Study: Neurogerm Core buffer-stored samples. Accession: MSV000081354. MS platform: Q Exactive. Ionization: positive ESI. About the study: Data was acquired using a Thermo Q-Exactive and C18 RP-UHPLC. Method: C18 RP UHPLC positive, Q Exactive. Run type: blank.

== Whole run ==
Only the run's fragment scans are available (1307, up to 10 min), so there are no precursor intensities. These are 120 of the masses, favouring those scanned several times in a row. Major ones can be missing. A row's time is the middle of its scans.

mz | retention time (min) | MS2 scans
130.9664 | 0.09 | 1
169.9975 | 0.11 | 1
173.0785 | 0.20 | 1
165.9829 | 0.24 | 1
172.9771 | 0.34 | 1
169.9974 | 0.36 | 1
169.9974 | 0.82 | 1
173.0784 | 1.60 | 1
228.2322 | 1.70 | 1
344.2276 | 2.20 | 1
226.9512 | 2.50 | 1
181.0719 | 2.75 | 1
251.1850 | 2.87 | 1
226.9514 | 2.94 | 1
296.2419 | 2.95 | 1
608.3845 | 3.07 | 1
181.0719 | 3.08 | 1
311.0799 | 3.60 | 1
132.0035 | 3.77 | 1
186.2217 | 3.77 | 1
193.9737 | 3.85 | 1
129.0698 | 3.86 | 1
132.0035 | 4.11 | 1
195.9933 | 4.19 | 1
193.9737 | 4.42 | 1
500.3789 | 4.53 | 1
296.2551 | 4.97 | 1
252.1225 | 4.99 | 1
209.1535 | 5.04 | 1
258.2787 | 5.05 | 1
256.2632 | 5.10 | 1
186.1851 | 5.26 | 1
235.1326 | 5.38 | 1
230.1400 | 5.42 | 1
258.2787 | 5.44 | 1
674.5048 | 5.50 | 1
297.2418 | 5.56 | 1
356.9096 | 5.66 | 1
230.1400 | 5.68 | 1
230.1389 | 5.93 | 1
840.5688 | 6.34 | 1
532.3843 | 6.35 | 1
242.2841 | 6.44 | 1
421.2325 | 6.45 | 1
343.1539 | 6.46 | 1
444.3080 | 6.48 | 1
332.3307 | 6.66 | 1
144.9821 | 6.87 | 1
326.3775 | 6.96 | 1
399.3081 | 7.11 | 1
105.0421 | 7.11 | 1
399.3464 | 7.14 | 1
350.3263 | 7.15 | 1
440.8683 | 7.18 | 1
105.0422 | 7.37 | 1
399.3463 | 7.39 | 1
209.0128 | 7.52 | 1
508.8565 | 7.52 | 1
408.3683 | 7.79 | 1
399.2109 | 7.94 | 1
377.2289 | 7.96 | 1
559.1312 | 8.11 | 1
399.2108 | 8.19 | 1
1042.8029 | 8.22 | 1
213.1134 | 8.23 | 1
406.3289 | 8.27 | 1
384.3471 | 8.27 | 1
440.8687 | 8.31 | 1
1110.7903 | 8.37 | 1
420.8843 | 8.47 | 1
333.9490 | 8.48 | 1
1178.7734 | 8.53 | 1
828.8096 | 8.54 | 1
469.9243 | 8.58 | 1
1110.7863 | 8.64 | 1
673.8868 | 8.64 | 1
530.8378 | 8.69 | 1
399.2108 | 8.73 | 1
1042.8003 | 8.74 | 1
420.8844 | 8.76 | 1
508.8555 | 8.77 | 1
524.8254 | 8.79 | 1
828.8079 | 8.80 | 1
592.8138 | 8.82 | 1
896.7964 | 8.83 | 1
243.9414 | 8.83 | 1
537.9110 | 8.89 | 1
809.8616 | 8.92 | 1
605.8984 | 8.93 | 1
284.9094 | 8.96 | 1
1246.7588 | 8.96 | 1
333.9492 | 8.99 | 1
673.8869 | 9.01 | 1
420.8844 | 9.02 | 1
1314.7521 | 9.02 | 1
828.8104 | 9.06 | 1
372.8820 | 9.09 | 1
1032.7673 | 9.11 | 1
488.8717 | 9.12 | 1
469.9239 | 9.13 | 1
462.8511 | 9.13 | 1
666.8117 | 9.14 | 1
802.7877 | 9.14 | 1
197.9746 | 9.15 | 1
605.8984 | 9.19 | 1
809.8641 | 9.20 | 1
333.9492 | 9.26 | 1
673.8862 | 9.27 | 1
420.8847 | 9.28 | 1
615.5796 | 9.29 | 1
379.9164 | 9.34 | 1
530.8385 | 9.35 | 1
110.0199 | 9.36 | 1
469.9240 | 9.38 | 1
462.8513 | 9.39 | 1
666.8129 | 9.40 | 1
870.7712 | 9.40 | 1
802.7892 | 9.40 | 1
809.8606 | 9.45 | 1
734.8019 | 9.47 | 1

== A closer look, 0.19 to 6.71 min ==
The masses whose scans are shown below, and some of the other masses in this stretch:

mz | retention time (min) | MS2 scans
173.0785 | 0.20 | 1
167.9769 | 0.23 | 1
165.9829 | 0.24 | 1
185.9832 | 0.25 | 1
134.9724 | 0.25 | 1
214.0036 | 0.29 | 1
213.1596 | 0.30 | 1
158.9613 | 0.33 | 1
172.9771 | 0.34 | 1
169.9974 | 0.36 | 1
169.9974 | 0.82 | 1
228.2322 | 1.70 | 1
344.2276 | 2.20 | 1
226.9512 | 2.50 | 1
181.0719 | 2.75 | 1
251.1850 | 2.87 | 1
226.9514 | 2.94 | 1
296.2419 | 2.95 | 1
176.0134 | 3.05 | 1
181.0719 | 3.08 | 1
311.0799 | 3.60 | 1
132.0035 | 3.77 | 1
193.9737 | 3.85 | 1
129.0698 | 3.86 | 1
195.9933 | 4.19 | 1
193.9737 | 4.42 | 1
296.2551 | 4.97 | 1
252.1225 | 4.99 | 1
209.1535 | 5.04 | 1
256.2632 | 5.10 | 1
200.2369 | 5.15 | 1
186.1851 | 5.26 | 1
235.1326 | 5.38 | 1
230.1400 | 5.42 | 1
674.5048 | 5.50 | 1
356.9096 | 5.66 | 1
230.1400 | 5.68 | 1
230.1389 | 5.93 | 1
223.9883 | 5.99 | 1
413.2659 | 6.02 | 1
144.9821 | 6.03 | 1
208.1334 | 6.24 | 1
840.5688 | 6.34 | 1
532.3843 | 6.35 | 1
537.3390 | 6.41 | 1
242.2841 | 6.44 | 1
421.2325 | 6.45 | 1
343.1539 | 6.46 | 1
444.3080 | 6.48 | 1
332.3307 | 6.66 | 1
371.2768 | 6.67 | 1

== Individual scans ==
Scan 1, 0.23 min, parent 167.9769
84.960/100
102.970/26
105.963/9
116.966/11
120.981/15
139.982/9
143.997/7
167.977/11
Reads as inorganic or metal-containing ion. Estimated probability 0.80.

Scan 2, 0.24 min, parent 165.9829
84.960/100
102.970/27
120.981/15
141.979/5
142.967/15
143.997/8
Reads as inorganic or metal-containing ion. Estimated probability 0.80.

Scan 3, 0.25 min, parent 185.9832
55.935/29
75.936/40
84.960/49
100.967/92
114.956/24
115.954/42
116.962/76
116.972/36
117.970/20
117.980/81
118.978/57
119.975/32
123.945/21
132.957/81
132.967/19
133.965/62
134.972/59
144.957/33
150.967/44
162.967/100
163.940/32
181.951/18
Reads as inorganic or metal-containing ion. Estimated probability 0.80.

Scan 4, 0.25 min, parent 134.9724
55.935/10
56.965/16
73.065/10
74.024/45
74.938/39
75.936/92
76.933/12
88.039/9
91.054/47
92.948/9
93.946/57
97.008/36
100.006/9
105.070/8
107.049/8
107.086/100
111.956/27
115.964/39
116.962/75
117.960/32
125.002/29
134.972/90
Reads as inorganic or metal-containing ion. Estimated probability 0.80.

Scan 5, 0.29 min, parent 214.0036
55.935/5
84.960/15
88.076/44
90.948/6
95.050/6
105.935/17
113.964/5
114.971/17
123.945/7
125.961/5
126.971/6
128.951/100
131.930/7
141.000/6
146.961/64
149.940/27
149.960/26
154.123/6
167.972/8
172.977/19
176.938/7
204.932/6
Reads as inorganic or metal-containing ion. Estimated probability 0.80.

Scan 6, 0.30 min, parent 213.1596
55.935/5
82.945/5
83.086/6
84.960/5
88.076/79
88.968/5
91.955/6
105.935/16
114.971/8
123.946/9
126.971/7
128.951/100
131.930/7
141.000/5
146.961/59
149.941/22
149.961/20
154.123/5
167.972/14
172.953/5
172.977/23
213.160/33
Ion formula C11H21N2O2+; adduct and structure open. A better scan would help confirm this. Much of the strong signal is not assigned to this ion.

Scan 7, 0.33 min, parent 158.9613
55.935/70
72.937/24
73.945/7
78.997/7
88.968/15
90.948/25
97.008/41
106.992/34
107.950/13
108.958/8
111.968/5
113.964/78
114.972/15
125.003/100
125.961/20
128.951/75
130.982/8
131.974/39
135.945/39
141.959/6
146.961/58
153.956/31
Reads as salt cluster ion. Estimated probability 0.80.

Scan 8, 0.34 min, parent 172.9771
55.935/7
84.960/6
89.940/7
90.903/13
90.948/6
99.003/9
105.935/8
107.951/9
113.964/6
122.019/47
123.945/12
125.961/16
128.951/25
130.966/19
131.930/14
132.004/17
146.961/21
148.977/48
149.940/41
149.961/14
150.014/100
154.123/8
Reads as inorganic or metal-containing ion. Estimated probability 0.80.

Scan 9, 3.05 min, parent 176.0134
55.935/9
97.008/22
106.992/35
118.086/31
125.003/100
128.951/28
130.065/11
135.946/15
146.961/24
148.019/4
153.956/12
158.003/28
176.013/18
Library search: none. Formula: undetermined. Losses from the precursor: H2O to 158.003.

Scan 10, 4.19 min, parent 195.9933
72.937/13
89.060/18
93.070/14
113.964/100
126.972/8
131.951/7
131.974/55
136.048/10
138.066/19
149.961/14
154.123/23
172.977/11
Reads as inorganic or metal-containing ion. Estimated probability 0.80.

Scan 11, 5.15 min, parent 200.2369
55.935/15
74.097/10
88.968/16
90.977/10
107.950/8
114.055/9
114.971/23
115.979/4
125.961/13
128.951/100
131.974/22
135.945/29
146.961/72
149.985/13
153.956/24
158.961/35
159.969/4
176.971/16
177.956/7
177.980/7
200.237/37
Ion formula probably C13H30N+. This spectrum alone may not be enough to confirm it. Much of the strong signal is not assigned to this ion.

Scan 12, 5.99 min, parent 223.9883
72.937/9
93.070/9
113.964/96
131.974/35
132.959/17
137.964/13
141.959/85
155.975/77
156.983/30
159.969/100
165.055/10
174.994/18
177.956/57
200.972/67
Reads as inorganic or metal-containing ion. Estimated probability 0.80.

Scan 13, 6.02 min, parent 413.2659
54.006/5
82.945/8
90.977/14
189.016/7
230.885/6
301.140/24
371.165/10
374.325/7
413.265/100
Tentatively Dioctyl Phthalate, CCCCCCCCOC(=O)c1ccccc1C(=O)OCCCCCCCC or a related isomer (C24H38O4, [M+Na]+).

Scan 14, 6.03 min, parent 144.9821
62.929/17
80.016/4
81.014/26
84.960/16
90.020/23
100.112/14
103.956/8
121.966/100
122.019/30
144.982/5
Reads as inorganic or metal-containing ion. A better scan would help confirm this. Estimated probability 0.78.

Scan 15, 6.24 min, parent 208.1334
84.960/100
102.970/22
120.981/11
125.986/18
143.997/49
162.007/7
Ion formula probably C12H18NO2+. Much of the strong signal is not assigned to this ion.

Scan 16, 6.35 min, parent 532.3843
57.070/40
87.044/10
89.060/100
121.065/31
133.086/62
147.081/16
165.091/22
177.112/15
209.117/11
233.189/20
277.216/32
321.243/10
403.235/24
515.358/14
[M+NH4]+ of C28H50O8, probably CC(C)(C)CC(C)(C)c1ccc(OCCOCCOCCOCCOCCOCCOCCO)cc1. Estimated probability 0.77. Likely class: Benzene and substituted derivatives.
Ranked candidates for C28H50O8 [M+NH4]+:
CC(C)(C)CC(C)(C)c1ccc(OCCOCCOCCOCCOCCOCCOCCO)cc1: 77%
none of these: 23%
Annotated peaks:
m/z 515.358 C28H51O8+
m/z 403.235 C20H35O8+ (piece *c1ccc(OCCOCCOCCOCCOCCOCCOCCO)cc1)
m/z 277.216 C18H29O2+ (piece *CCOCCOc1ccc(C(C)(C)CC(C)(C)C)cc1)
m/z 233.189 C16H25O+ (piece *CCOc1ccc(C(C)(C)CC(C)(C)C)cc1)
m/z 209.117 C12H17O3+
m/z 165.091 C10H13O2+
m/z 147.081 C10H11O+
m/z 121.065 C8H9O+
m/z 87.044 C4H7O2+
m/z 57.070 C4H9+ (piece *C(C)(C)C)

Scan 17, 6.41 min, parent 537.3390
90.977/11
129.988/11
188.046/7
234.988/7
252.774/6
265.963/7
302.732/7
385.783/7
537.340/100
Comes out with scan 16, and the two masses fit one molecule, C28H50O8, as [M+NH4]+ there and [M+Na]+ here. The ion is then C28H50NaO8+.

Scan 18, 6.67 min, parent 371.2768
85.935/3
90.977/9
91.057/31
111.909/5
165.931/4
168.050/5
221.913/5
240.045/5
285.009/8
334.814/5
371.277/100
Ion formula probably C19H40NaO5+. Another ion of the same compound would help confirm this.

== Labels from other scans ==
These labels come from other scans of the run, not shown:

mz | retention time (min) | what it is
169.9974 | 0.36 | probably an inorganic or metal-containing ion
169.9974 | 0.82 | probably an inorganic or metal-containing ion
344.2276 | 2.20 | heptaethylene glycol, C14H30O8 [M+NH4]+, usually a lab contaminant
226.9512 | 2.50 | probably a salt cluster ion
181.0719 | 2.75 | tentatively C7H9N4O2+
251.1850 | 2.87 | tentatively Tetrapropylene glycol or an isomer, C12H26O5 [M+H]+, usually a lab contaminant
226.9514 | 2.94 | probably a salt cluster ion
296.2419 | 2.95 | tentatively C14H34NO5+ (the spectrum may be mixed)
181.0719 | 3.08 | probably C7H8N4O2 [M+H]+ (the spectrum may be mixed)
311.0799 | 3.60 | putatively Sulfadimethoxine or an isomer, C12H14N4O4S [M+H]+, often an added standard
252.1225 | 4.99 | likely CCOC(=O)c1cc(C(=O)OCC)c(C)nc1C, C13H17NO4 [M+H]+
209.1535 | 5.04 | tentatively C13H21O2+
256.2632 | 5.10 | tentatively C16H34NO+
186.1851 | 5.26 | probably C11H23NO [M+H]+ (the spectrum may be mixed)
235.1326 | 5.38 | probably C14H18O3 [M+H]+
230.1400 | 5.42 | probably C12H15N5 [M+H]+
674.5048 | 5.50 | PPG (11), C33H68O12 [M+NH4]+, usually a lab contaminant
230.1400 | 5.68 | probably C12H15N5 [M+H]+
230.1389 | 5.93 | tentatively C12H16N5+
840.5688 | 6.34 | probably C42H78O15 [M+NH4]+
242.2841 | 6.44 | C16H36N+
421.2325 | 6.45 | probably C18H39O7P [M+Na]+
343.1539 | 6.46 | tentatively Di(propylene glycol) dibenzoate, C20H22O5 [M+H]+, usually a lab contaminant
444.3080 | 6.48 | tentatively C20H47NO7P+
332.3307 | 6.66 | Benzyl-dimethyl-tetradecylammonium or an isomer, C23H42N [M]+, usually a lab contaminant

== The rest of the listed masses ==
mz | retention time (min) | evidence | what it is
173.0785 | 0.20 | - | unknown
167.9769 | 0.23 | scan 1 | probably an inorganic or metal-containing ion
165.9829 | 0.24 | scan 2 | probably an inorganic or metal-containing ion
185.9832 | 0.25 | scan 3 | probably an inorganic or metal-containing ion
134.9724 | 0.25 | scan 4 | probably an inorganic or metal-containing ion
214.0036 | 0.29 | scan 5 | probably an inorganic or metal-containing ion
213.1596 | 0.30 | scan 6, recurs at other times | probably C11H21N2O2+ (the spectrum may be mixed) (perhaps background, or a peak's tail)
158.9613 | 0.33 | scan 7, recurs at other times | probably a salt cluster ion (perhaps background, or a peak's tail)
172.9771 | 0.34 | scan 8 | probably an inorganic or metal-containing ion
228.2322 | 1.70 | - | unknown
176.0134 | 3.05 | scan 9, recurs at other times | unknown (perhaps background, or a peak's tail)
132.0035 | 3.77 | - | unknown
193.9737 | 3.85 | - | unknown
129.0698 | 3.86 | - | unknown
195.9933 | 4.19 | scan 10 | probably an inorganic or metal-containing ion
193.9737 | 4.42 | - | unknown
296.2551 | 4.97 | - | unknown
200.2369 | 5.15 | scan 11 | tentatively C13H30N+ (the spectrum may be mixed)
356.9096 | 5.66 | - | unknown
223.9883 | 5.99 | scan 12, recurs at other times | probably an inorganic or metal-containing ion (perhaps background, or a peak's tail)
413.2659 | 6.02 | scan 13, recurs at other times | tentatively Dioctyl Phthalate or an isomer, C24H38O4 [M+Na]+, usually a lab contaminant (perhaps background, or a peak's tail)
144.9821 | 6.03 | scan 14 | probably an inorganic or metal-containing ion
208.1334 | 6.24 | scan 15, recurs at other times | tentatively C12H18NO2+ (the spectrum may be mixed) (perhaps background, or a peak's tail)
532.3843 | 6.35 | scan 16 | likely CC(C)(C)CC(C)(C)c1ccc(OCCOCCOCCOCCOCCOCCOCCO)cc1, C28H50O8 [M+NH4]+, usually a lab contaminant
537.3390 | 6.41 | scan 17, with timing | probably [M+Na]+ of the molecule that gives 532.3843 (C28H50O8), usually a lab contaminant
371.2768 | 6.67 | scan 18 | tentatively C19H40NaO5+

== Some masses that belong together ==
- At 6.35 min, 2 masses probably come from one molecule, likely CC(C)(C)CC(C)(C)c1ccc(OCCOCCOCCOCCOCCOCCOCCO)cc1 (C28H50O8), usually a lab contaminant: 532.3843 [M+NH4]+ and 537.3390 [M+Na]+.